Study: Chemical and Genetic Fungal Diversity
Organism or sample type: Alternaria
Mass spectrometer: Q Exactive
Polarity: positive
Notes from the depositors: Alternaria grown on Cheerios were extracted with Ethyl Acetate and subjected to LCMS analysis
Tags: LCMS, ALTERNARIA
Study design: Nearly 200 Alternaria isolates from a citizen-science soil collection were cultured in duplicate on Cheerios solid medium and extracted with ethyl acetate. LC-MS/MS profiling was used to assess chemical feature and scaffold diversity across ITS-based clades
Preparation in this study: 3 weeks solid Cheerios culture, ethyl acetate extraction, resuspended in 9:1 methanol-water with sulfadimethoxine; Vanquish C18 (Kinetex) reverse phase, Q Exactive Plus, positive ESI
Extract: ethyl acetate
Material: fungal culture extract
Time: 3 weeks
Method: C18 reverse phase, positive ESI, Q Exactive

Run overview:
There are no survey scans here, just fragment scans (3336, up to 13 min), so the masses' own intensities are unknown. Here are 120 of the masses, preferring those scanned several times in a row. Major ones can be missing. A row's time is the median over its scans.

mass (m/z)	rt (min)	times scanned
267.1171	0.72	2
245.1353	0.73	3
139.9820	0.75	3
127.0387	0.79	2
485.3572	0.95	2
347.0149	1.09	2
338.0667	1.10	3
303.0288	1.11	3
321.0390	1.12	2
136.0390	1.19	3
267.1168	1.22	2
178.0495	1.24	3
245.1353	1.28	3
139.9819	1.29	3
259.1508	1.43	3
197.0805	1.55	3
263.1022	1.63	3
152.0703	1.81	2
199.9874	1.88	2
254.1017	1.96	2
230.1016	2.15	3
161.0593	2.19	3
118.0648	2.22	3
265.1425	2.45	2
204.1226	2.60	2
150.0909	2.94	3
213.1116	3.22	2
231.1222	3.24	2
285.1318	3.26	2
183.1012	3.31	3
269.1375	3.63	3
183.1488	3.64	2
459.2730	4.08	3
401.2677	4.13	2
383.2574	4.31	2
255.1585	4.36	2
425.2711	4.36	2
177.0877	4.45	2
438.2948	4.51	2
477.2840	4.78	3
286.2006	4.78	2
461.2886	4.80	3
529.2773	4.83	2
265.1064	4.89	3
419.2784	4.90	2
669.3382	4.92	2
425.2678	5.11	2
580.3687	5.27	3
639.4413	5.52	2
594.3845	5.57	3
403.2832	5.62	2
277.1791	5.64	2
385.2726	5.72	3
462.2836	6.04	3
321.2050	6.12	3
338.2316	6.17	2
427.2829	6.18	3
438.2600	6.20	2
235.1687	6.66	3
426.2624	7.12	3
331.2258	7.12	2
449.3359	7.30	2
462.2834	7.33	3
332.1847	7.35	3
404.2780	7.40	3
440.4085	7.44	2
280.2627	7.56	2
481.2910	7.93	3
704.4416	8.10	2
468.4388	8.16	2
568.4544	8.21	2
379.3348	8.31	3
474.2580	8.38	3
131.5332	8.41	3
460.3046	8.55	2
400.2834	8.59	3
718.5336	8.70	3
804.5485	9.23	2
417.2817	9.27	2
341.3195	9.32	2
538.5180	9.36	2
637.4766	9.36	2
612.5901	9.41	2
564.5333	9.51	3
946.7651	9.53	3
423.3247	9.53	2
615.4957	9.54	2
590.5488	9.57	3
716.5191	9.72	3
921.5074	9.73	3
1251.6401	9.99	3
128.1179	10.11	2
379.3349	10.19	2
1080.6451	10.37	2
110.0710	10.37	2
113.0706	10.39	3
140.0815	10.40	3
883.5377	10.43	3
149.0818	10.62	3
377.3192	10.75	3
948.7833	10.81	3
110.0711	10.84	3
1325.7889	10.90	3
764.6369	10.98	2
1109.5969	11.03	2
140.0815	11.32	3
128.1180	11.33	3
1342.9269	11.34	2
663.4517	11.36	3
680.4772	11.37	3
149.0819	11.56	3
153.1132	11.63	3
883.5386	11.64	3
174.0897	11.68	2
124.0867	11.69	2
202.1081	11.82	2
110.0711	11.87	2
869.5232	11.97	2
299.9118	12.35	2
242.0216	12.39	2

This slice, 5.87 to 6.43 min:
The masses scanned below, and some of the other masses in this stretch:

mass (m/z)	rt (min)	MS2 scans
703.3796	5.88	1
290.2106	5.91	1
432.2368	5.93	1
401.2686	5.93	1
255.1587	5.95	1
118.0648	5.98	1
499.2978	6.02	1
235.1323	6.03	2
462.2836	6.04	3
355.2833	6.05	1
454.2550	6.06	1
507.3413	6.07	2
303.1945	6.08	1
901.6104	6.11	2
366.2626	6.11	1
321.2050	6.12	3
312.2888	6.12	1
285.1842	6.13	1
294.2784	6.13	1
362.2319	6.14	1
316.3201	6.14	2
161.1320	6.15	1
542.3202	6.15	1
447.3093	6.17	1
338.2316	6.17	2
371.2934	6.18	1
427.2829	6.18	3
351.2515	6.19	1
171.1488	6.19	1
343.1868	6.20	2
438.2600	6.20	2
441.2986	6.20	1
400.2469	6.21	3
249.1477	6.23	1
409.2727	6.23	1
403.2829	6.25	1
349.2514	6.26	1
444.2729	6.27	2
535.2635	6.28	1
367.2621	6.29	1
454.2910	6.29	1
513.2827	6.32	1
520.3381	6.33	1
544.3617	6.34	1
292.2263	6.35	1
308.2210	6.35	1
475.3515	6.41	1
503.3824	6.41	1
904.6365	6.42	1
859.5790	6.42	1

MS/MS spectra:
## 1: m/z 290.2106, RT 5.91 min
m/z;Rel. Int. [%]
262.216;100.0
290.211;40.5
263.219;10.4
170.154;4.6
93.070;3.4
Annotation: Composition C18H28NO2+; not identified further.
Assigned peaks: 290.211 C18H28NO2+ precursor; 262.216 C17H28NO+ (loss of CO); 170.154 C10H20NO+

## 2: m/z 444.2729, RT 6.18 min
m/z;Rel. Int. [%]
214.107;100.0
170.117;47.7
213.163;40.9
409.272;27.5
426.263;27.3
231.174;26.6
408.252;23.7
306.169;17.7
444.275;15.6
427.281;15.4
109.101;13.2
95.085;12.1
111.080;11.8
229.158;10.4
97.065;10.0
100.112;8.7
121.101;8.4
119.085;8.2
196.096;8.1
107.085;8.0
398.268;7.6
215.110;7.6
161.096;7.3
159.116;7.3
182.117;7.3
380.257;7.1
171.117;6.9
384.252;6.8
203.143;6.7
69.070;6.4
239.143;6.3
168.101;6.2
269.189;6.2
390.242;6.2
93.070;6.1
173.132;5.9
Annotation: Composition C26H38NO5+; not identified further.
Assigned peaks: 444.275 C26H38NO5+ precursor; 426.263 C26H36NO4+ (loss of H2O); 408.252 C26H34NO3+ (loss of 2 H2O); 398.268 C25H36NO3+ (loss of CH2O2); 390.242 C26H32NO2+ (loss of 3 H2O); 384.252 C24H34NO3+ (loss of C2H4O2); 380.257 C25H34NO2+ (loss of CH2O2 + H2O); 306.169 C17H24NO4+; 269.189 C19H25O+; 239.143 C17H19O+; 231.174 C16H23O+; 229.158 C16H21O+; 214.107 C10H16NO4+; 213.163 C16H21+; 203.143 C14H19O+; 196.096 C10H14NO3+; 182.117 C10H16NO2+; 173.132 C13H17+; 171.117 C13H15+; 170.117 C9H16NO2+; 168.101 C9H14NO2+; 161.096 C11H13O+; 159.116 C12H15+; 121.101 C9H13+; 119.085 C9H11+; 111.080 C7H11O+; 109.101 C8H13+; 107.085 C8H11+; 100.112 C6H14N+; 97.065 C6H9O+; 95.085 C7H11+; 93.070 C7H9+; 69.070 C5H9+

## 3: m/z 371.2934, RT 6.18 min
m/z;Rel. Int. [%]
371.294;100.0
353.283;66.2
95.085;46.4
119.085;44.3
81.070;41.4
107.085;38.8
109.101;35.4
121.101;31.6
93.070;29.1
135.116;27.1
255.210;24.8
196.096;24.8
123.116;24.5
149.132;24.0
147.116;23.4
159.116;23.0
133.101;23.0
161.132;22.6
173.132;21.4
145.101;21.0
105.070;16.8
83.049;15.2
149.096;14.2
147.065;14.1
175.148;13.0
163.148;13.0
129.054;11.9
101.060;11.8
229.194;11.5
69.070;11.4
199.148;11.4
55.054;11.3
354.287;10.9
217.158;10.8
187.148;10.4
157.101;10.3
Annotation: Composition C25H39O2+; not identified further.
Assigned peaks: 371.294 C25H39O2+ precursor; 353.283 C25H37O+ (loss of H2O); 255.210 C19H27+; 229.194 C17H25+; 217.158 C15H21O+; 199.148 C15H19+; 187.148 C14H19+; 175.148 C13H19+; 173.132 C13H17+; 163.148 C12H19+; 161.132 C12H17+; 159.116 C12H15+; 157.101 C12H13+; 149.132 C11H17+; 149.096 C10H13O+; 147.116 C11H15+; 145.101 C11H13+; 135.116 C10H15+; 133.101 C10H13+; 123.116 C9H15+; 121.101 C9H13+; 119.085 C9H11+; 109.101 C8H13+; 107.085 C8H11+; 105.070 C8H9+; 101.060 C5H9O2+; 95.085 C7H11+; 93.070 C7H9+; 83.049 C5H7O+; 81.070 C6H9+; 69.070 C5H9+; 55.054 C4H7+

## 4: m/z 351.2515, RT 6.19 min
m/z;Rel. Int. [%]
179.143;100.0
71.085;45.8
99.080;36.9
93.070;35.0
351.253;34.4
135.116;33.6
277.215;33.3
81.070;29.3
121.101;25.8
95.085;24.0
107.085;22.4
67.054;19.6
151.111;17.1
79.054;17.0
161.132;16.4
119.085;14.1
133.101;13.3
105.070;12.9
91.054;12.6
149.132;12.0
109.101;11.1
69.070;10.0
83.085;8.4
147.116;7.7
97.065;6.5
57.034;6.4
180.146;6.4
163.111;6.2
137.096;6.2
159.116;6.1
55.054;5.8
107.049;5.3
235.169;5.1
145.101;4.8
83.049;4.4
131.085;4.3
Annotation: Composition C21H35O4+; not identified further.
Assigned peaks: 351.253 C21H35O4+ precursor; 277.215 C18H29O2+ (loss of C3H6O2); 235.169 C15H23O2+; 179.143 C12H19O+; 163.111 C11H15O+; 161.132 C12H17+; 159.116 C12H15+; 151.111 C10H15O+; 149.132 C11H17+; 147.116 C11H15+; 145.101 C11H13+; 137.096 C9H13O+; 135.116 C10H15+; 133.101 C10H13+; 131.085 C10H11+; 121.101 C9H13+; 119.085 C9H11+; 109.101 C8H13+; 107.085 C8H11+; 107.049 C7H7O+; 105.070 C8H9+; 99.080 C6H11O+; 97.065 C6H9O+; 95.085 C7H11+; 93.070 C7H9+; 91.054 C7H7+; 83.085 C6H11+; 83.049 C5H7O+; 81.070 C6H9+; 79.054 C6H7+; 71.085 C5H11+; 69.070 C5H9+; 67.054 C5H7+; 57.034 C3H5O+; 55.054 C4H7+

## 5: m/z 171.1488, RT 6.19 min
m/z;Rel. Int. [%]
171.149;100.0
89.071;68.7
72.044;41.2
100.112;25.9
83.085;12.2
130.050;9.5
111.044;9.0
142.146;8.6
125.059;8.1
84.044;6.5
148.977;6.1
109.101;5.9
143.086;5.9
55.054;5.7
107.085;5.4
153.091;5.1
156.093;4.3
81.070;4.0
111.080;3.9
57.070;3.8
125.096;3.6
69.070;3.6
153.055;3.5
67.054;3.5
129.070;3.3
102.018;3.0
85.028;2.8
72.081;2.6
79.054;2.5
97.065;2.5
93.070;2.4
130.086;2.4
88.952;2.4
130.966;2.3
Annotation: Likely formula C9H18N2O ([M+H]+, ion C9H19N2O+).
Chance of each structure for C9H18N2O [M+H]+: 3-Cyclohexyl-1,1-dimethylurea, CN(C)C(=O)NC1CCCCC1, p=20%; something else, p=80%
Assigned peaks: 171.149 C9H19N2O+ precursor; 125.096 C8H13O+ (loss of CH6N2); 111.080 C7H11O+ (loss of C2H8N2); 109.101 C8H13+ (loss of CH6N2O); 107.085 C8H11+; 100.112 C6H14N+ (loss of C3H5NO); 89.071 C3H9N2O+ (loss of C6H10); 84.044 C4H6NO+ (loss of C5H13N); 83.085 C6H11+ (loss of C3H8N2O); 81.070 C6H9+ (loss of C3H10N2O); 72.044 C3H6NO+ (loss of C6H13N); 69.070 C5H9+; 67.054 C5H7+; 57.070 C4H9+; 55.054 C4H7+

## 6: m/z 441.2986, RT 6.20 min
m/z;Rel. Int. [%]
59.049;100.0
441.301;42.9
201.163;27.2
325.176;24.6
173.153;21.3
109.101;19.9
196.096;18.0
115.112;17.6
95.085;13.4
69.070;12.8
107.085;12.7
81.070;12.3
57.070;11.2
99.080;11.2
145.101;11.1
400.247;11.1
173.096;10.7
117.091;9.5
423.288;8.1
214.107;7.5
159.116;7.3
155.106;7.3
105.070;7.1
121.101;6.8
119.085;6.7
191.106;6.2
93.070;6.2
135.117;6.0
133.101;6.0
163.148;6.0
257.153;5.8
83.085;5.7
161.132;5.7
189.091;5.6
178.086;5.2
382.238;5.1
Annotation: Tentative composition C28H41O4+.
Assigned peaks: 441.301 C28H41O4+ precursor; 423.288 C28H39O3+ (loss of H2O); 257.153 C17H21O2+; 201.163 C15H21+; 191.106 C12H15O2+; 189.091 C12H13O2+; 173.153 C10H21O2+; 173.096 C12H13O+; 163.148 C12H19+; 161.132 C12H17+; 159.116 C12H15+; 155.106 C9H15O2+; 145.101 C11H13+; 135.117 C10H15+; 133.101 C10H13+; 121.101 C9H13+; 119.085 C9H11+; 117.091 C6H13O2+; 115.112 C7H15O+; 109.101 C8H13+; 107.085 C8H11+; 105.070 C8H9+; 99.080 C6H11O+; 95.085 C7H11+; 93.070 C7H9+; 83.085 C6H11+; 81.070 C6H9+; 69.070 C5H9+; 59.049 C3H7O+; 57.070 C4H9+

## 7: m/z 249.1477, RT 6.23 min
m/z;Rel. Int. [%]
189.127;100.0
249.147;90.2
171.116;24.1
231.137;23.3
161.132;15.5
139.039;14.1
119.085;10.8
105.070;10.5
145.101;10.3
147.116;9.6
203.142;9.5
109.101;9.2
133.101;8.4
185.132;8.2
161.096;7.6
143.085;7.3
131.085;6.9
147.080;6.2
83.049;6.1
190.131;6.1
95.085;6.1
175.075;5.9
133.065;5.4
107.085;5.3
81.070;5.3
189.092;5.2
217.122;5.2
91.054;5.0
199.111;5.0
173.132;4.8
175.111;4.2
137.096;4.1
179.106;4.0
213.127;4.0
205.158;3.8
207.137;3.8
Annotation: Likely formula C15H20O3 ([M+H]+, ion C15H21O3+).
Assigned peaks: 249.147 C15H21O3+ precursor; 231.137 C15H19O2+ (loss of H2O); 217.122 C14H17O2+ (loss of CH4O); 203.142 C14H19O+ (loss of CH2O2); 199.111 C14H15O+; 189.127 C13H17O+ (loss of C2H4O2); 185.132 C14H17+ (loss of CH2O2 + H2O); 175.111 C12H15O+ (loss of C3H6O2); 175.075 C11H11O2+ (loss of C4H10O); 173.132 C13H17+ (loss of C2H4O3); 171.116 C13H15+ (loss of C2H6O3); 161.132 C12H17+ (loss of C3H4O3); 161.096 C11H13O+ (loss of C4H8O2); 147.116 C11H15+; 147.080 C10H11O+; 145.101 C11H13+; 143.085 C11H11+; 139.039 C7H7O3+; 137.096 C9H13O+; 133.101 C10H13+; 133.065 C9H9O+; 131.085 C10H11+; 119.085 C9H11+; 109.101 C8H13+; 107.085 C8H11+; 105.070 C8H9+; 95.085 C7H11+; 91.054 C7H7+; 83.049 C5H7O+; 81.070 C6H9+

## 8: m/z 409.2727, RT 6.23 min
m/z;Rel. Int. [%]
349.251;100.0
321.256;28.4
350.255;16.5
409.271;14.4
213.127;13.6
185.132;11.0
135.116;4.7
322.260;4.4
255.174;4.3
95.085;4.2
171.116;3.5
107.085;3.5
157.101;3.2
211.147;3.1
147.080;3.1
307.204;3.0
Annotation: Composition C27H37O3+; not identified further.
Assigned peaks: 409.271 C27H37O3+ precursor; 349.251 C25H33O+ (loss of C2H4O2); 321.256 C24H33+ (loss of C3H4O3); 255.174 C18H23O+; 213.127 C15H17O+; 185.132 C14H17+; 135.116 C10H15+; 95.085 C7H11+

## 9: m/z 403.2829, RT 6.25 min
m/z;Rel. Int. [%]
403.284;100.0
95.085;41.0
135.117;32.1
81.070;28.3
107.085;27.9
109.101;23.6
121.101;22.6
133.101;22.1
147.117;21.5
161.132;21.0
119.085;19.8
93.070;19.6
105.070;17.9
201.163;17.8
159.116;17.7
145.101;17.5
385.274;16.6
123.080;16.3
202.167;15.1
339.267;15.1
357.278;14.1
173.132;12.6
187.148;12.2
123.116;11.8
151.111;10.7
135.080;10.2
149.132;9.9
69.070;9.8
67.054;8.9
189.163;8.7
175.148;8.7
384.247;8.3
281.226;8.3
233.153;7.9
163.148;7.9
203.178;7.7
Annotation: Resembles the [M+H-H2O]+ spectrum of Asiatic Acid (CC1CCC2(C(=O)O)CCC3(C)C(=CCC4C5(C)CC(O)C(O)C(C)(CO)C5CCC43C)C2C1C, m/z 471.3469); the precursor differs by -C5H8. (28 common, 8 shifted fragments) That gives C25H39O4+. Treat the relationship as a lead only.
Assigned peaks: 403.284 C25H39O4+ precursor; 357.278 C24H37O2+ (loss of CH2O2); 339.267 C24H35O+ (loss of CH2O2 + H2O); 203.178 C15H23+; 201.163 C15H21+; 189.163 C14H21+; 187.148 C14H19+; 175.148 C13H19+; 173.132 C13H17+; 163.148 C12H19+; 161.132 C12H17+; 159.116 C12H15+; 151.111 C10H15O+; 149.132 C11H17+; 147.117 C11H15+; 145.101 C11H13+; 135.117 C10H15+; 133.101 C10H13+; 123.116 C9H15+; 123.080 C8H11O+; 121.101 C9H13+; 119.085 C9H11+; 109.101 C8H13+; 107.085 C8H11+; 105.070 C8H9+; 95.085 C7H11+; 93.070 C7H9+; 81.070 C6H9+; 69.070 C5H9+; 67.054 C5H7+

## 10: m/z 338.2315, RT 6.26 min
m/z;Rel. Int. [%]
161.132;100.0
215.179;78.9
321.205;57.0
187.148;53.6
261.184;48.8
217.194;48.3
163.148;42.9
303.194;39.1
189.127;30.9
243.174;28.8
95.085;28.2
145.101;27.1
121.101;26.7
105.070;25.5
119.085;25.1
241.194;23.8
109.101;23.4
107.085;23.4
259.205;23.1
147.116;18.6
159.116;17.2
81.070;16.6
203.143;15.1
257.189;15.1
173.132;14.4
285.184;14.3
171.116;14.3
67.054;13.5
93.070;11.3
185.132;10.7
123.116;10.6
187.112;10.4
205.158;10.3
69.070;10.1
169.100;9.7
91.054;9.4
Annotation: Likely formula C19H28O4 ([M+NH4]+, ion C19H32NO4+).
Assigned peaks: 321.205 C19H29O4+ (loss of NH3); 303.194 C19H27O3+ (loss of H2O + NH3); 285.184 C19H25O2+ (loss of 2 H2O + NH3); 261.184 C17H25O2+ (loss of C2H7NO2); 259.205 C18H27O+ (loss of CH5NO3); 257.189 C18H25O+; 243.174 C17H23O+; 241.194 C18H25+; 217.194 C16H25+; 215.179 C16H23+; 205.158 C14H21O+; 203.143 C14H19O+; 189.127 C13H17O+; 187.148 C14H19+; 185.132 C14H17+; 173.132 C13H17+; 171.116 C13H15+; 169.100 C13H13+; 163.148 C12H19+; 161.132 C12H17+; 159.116 C12H15+; 147.116 C11H15+; 145.101 C11H13+; 123.116 C9H15+; 121.101 C9H13+; 119.085 C9H11+; 109.101 C8H13+; 107.085 C8H11+; 105.070 C8H9+; 95.085 C7H11+; 93.070 C7H9+; 91.054 C7H7+; 81.070 C6H9+; 69.070 C5H9+; 67.054 C5H7+

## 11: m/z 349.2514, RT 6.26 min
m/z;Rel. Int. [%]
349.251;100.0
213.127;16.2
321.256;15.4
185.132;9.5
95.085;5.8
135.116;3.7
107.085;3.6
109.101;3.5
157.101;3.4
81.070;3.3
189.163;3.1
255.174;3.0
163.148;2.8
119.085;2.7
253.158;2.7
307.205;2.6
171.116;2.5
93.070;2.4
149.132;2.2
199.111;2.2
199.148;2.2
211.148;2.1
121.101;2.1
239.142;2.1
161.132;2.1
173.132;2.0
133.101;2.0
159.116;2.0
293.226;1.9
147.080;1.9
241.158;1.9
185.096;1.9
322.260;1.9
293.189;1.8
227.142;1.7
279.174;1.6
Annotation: Composition C25H33O+; not identified further.
Assigned peaks: 349.251 C25H33O+ precursor; 321.256 C24H33+ (loss of CO); 307.205 C22H27O+ (loss of C3H6); 293.226 C22H29+ (loss of C3H4O); 293.189 C21H25O+ (loss of C4H8); 279.174 C20H23O+ (loss of C5H10); 255.174 C18H23O+ (loss of C7H10); 253.158 C18H21O+ (loss of C7H12); 241.158 C17H21O+; 239.142 C17H19O+; 227.142 C16H19O+; 213.127 C15H17O+; 211.148 C16H19+; 199.148 C15H19+; 199.111 C14H15O+; 189.163 C14H21+; 185.132 C14H17+; 185.096 C13H13O+; 173.132 C13H17+; 171.116 C13H15+; 163.148 C12H19+; 161.132 C12H17+; 159.116 C12H15+; 157.101 C12H13+; 149.132 C11H17+; 147.080 C10H11O+; 135.116 C10H15+; 133.101 C10H13+; 121.101 C9H13+; 119.085 C9H11+; 109.101 C8H13+; 107.085 C8H11+; 95.085 C7H11+; 93.070 C7H9+; 81.070 C6H9+

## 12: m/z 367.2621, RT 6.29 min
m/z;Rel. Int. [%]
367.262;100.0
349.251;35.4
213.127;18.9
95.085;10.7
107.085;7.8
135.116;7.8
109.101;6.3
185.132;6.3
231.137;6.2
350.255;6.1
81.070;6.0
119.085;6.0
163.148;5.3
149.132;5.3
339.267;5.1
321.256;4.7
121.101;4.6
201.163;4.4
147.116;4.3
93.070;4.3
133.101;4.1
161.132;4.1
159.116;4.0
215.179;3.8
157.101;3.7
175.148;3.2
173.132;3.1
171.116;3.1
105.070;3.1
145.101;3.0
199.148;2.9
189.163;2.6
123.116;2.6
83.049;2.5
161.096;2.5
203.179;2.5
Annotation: Composition C25H35O2+; not identified further. Class: Prenol lipids.
Assigned peaks: 367.262 C25H35O2+ precursor; 349.251 C25H33O+ (loss of H2O); 339.267 C24H35O+ (loss of CO); 321.256 C24H33+ (loss of CH2O2); 231.137 C15H19O2+; 215.179 C16H23+; 213.127 C15H17O+; 203.179 C15H23+; 201.163 C15H21+; 199.148 C15H19+; 189.163 C14H21+; 185.132 C14H17+; 175.148 C13H19+; 173.132 C13H17+; 171.116 C13H15+; 163.148 C12H19+; 161.132 C12H17+; 161.096 C11H13O+; 159.116 C12H15+; 157.101 C12H13+; 149.132 C11H17+; 147.116 C11H15+; 145.101 C11H13+; 135.116 C10H15+; 133.101 C10H13+; 123.116 C9H15+; 121.101 C9H13+; 119.085 C9H11+; 109.101 C8H13+; 107.085 C8H11+; 105.070 C8H9+; 95.085 C7H11+; 93.070 C7H9+; 83.049 C5H7O+; 81.070 C6H9+

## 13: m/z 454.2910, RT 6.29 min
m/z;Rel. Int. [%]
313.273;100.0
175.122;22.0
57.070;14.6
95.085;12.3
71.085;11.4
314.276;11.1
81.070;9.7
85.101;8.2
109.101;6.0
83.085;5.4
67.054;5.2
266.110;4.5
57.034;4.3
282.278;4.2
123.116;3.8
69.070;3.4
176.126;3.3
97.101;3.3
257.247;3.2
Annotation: Level 3: LPE 16:0 | C21H44NO7P | [M+H]+.
Assigned peaks: 313.273 C19H37O3+; 282.278 C18H36NO+; 109.101 C8H13+; 95.085 C7H11+; 85.101 C6H13+; 83.085 C6H11+; 81.070 C6H9+; 71.085 C5H11+; 67.054 C5H7+; 57.070 C4H9+; 57.034 C3H5O+

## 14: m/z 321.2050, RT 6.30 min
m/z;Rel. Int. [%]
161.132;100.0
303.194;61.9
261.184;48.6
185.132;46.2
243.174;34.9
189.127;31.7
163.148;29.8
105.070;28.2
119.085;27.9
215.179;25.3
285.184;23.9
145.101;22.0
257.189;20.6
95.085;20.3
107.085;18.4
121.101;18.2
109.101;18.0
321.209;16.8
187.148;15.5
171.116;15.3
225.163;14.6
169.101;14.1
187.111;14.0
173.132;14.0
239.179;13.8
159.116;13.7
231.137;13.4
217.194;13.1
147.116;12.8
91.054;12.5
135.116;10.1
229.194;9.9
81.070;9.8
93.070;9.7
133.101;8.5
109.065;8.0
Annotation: Appears at about the same time as scan 10, and the two masses fit one molecule, C19H28O4, as [M+NH4]+ there and [M+H]+ here. So this ion is probably C19H29O4+.
Assigned peaks: 321.209 C19H29O4+ precursor; 303.194 C19H27O3+ (loss of H2O); 285.184 C19H25O2+ (loss of 2 H2O); 261.184 C17H25O2+ (loss of C2H4O2); 257.189 C18H25O+ (loss of CH2O2 + H2O); 243.174 C17H23O+ (loss of C2H6O3); 239.179 C18H23+; 231.137 C15H19O2+ (loss of C4H10O2); 229.194 C17H25+ (loss of C2H4O4); 225.163 C17H21+; 217.194 C16H25+; 215.179 C16H23+; 189.127 C13H17O+; 187.148 C14H19+; 187.111 C13H15O+; 185.132 C14H17+; 173.132 C13H17+; 171.116 C13H15+; 169.101 C13H13+; 163.148 C12H19+; 161.132 C12H17+; 159.116 C12H15+; 147.116 C11H15+; 145.101 C11H13+; 135.116 C10H15+; 133.101 C10H13+; 121.101 C9H13+; 119.085 C9H11+; 109.101 C8H13+; 109.065 C7H9O+; 107.085 C8H11+; 105.070 C8H9+; 95.085 C7H11+; 93.070 C7H9+; 91.054 C7H7+; 81.070 C6H9+

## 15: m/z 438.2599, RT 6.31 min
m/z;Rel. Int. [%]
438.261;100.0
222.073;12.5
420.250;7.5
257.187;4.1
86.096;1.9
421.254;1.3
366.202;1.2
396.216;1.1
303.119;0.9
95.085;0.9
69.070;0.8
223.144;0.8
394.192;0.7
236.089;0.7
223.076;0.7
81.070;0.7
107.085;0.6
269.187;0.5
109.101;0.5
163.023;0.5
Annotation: Likely formula C25H37NO4 ([M+Na]+, ion C25H37NNaO4+).
Chance of each structure for C25H37NO4 [M+Na]+: CC=C(C)C1C=CC2CC(C)CC(C)C2C1C(O)=C1C(=O)NC(CC(C)(C)O)C1=O, p=34%; CC1CC(C)C2C(C=CC(C3(C)OC3C)C2C(=O)C2=C(O)C(C(C)C)N(C)C2=O)C1, p=12%; something else, p=54%
Assigned peaks: 438.261 C25H37NNaO4+ precursor; 420.250 C25H35NNaO3+ (loss of H2O); 366.202 C21H29NNaO3+ (loss of C4H8O); 269.187 C17H26NaO+; 257.187 C16H26NaO+; 236.089 C10H15NNaO4+; 222.073 C9H13NNaO4+; 109.101 C8H13+; 107.085 C8H11+; 95.085 C7H11+; 86.096 C5H12N+; 81.070 C6H9+; 69.070 C5H9+

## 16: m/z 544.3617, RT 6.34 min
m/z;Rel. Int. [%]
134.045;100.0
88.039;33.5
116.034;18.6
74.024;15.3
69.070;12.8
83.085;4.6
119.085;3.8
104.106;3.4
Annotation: Tentative composition C32H50NO6+. This ion alone may not settle the call.
Assigned peaks: 134.045 C4H8NO4+; 116.034 C4H6NO3+; 88.039 C3H6NO2+; 83.085 C6H11+; 74.024 C2H4NO2+; 69.070 C5H9+

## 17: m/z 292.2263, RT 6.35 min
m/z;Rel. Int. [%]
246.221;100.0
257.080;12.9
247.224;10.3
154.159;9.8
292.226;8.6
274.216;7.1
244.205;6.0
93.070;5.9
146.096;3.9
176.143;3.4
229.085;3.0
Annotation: Composition C18H30NO2+; not identified further.
Assigned peaks: 292.226 C18H30NO2+ precursor; 274.216 C18H28NO+ (loss of H2O); 246.221 C17H28N+ (loss of CH2O2); 244.205 C17H26N+ (loss of CH4O2); 154.159 C10H20N+; 93.070 C7H9+

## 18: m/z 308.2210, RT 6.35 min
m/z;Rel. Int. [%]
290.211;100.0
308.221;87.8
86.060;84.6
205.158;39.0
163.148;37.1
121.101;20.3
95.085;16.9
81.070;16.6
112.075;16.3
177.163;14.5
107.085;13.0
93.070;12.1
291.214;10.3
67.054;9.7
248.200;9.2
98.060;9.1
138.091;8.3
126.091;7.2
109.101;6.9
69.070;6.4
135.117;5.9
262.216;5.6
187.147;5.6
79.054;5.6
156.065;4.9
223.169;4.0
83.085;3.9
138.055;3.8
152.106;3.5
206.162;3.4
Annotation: Composition C18H30NO3+; not identified further.
Assigned peaks: 308.221 C18H30NO3+ precursor; 290.211 C18H28NO2+ (loss of H2O); 262.216 C17H28NO+ (loss of CH2O2); 248.200 C16H26NO+ (loss of C2H4O2); 205.158 C14H21O+; 187.147 C14H19+; 177.163 C13H21+; 163.148 C12H19+; 156.065 C7H10NO3+; 138.091 C8H12NO+; 135.117 C10H15+; 126.091 C7H12NO+; 121.101 C9H13+; 112.075 C6H10NO+; 109.101 C8H13+; 107.085 C8H11+; 98.060 C5H8NO+; 95.085 C7H11+; 93.070 C7H9+; 86.060 C4H8NO+; 81.070 C6H9+; 79.054 C6H7+; 69.070 C5H9+; 67.054 C5H7+

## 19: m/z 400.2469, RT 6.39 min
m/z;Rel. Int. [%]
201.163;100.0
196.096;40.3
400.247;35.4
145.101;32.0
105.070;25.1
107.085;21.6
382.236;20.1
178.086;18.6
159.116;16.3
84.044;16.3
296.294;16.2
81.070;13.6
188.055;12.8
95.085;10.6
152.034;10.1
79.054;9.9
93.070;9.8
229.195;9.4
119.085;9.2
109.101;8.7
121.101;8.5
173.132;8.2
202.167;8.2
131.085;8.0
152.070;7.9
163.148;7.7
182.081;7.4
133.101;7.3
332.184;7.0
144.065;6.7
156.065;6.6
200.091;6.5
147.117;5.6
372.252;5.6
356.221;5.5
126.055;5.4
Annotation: Formula C24H33NO4, ion [M+H]+. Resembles Altersetin (C1(C)(C(O)=C2C(=O)C(C(C)O)N=C2O)C(C=CC=CC)C=CC2CC(C)CCC21) but not peak for peak; possibly an isomer. The spectrum does not separate it from CC=CC=CC1C=CC2CC(C)CCC2C1(C)C(=O)c1c(O)[nH]c(C(C)O)c1O. (Pyrrolines).
Assigned peaks: 400.247 C24H34NO4+ precursor; 382.236 C24H32NO3+ (loss of H2O); 332.184 C19H26NO4+ (loss of C5H8); 201.163 C15H21+; 196.096 C10H14NO3+; 182.081 C9H12NO3+; 178.086 C10H12NO2+; 173.132 C13H17+; 163.148 C12H19+; 159.116 C12H15+; 156.065 C7H10NO3+; 152.070 C8H10NO2+; 152.034 C7H6NO3+; 147.117 C11H15+; 145.101 C11H13+; 133.101 C10H13+; 131.085 C10H11+; 121.101 C9H13+; 119.085 C9H11+; 109.101 C8H13+; 107.085 C8H11+; 105.070 C8H9+; 95.085 C7H11+; 93.070 C7H9+; 84.044 C4H6NO+; 81.070 C6H9+; 79.054 C6H7+

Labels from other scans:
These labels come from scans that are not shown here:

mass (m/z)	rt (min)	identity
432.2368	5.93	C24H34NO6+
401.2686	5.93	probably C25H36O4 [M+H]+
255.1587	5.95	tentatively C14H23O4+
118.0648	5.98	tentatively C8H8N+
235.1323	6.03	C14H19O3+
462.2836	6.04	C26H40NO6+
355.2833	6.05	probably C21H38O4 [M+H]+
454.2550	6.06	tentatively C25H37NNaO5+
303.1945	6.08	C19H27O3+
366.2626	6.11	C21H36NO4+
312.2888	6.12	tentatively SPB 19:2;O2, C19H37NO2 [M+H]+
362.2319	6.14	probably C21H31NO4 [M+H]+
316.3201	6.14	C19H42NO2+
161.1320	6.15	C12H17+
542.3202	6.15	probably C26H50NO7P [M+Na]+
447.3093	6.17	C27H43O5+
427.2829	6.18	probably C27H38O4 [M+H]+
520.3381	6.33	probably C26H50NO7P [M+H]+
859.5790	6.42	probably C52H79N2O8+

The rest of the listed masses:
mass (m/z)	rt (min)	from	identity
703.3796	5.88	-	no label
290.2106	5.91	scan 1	C18H28NO2+
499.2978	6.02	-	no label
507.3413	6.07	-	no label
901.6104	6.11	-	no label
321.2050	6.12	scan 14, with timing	probably [M+H]+ of the molecule that gives 338.2316 (C19H28O4)
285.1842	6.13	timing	probably [M+H-2H2O]+ of the molecule that gives 338.2316 (C19H28O4)
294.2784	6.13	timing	probably [M+H-H2O]+ of the molecule that gives 312.2888 (tentatively SPB 19:2;O2)
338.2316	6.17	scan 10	probably C19H28O4 [M+NH4]+
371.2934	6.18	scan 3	C25H39O2+
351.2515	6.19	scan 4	C21H35O4+
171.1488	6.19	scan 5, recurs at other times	probably C9H18N2O [M+H]+ (perhaps background, or a peak's tail)
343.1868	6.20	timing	probably [M+Na]+ of the molecule that gives 338.2316 (C19H28O4)
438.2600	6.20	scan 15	probably C25H37NO4 [M+Na]+
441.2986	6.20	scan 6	tentatively C28H41O4+
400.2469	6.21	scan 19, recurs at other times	tentatively Altersetin or an isomer, C24H33NO4 [M+H]+ (perhaps background, or a peak's tail)
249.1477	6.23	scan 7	probably C15H20O3 [M+H]+
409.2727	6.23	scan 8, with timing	probably [M+H-H2O]+ of the molecule that gives 427.2829 (C27H38O4)
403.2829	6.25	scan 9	C25H39O4+
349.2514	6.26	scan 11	C25H33O+
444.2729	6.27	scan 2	C26H38NO5+
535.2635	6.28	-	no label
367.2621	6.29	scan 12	C25H35O2+
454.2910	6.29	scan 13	LPE 16:0, C21H44NO7P [M+H]+
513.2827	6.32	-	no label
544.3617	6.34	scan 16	tentatively C32H50NO6+
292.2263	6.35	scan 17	C18H30NO2+
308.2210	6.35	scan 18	C18H30NO3+
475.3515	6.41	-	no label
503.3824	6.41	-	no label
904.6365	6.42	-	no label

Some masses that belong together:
- At 6.12 min, 2 masses probably come from one molecule, tentatively SPB 19:2;O2 (C19H37NO2): 312.2888 [M+H]+ and 294.2784 [M+H-H2O]+.
- At 6.17 min, 4 masses probably come from one molecule, C19H28O4: 338.2316 [M+NH4]+, 321.2050 [M+H]+, 343.1868 [M+Na]+ and 285.1842 [M+H-2H2O]+.
- At 6.18 min, 2 masses probably come from one molecule, C27H38O4: 427.2829 [M+H]+ and 409.2727 [M+H-H2O]+.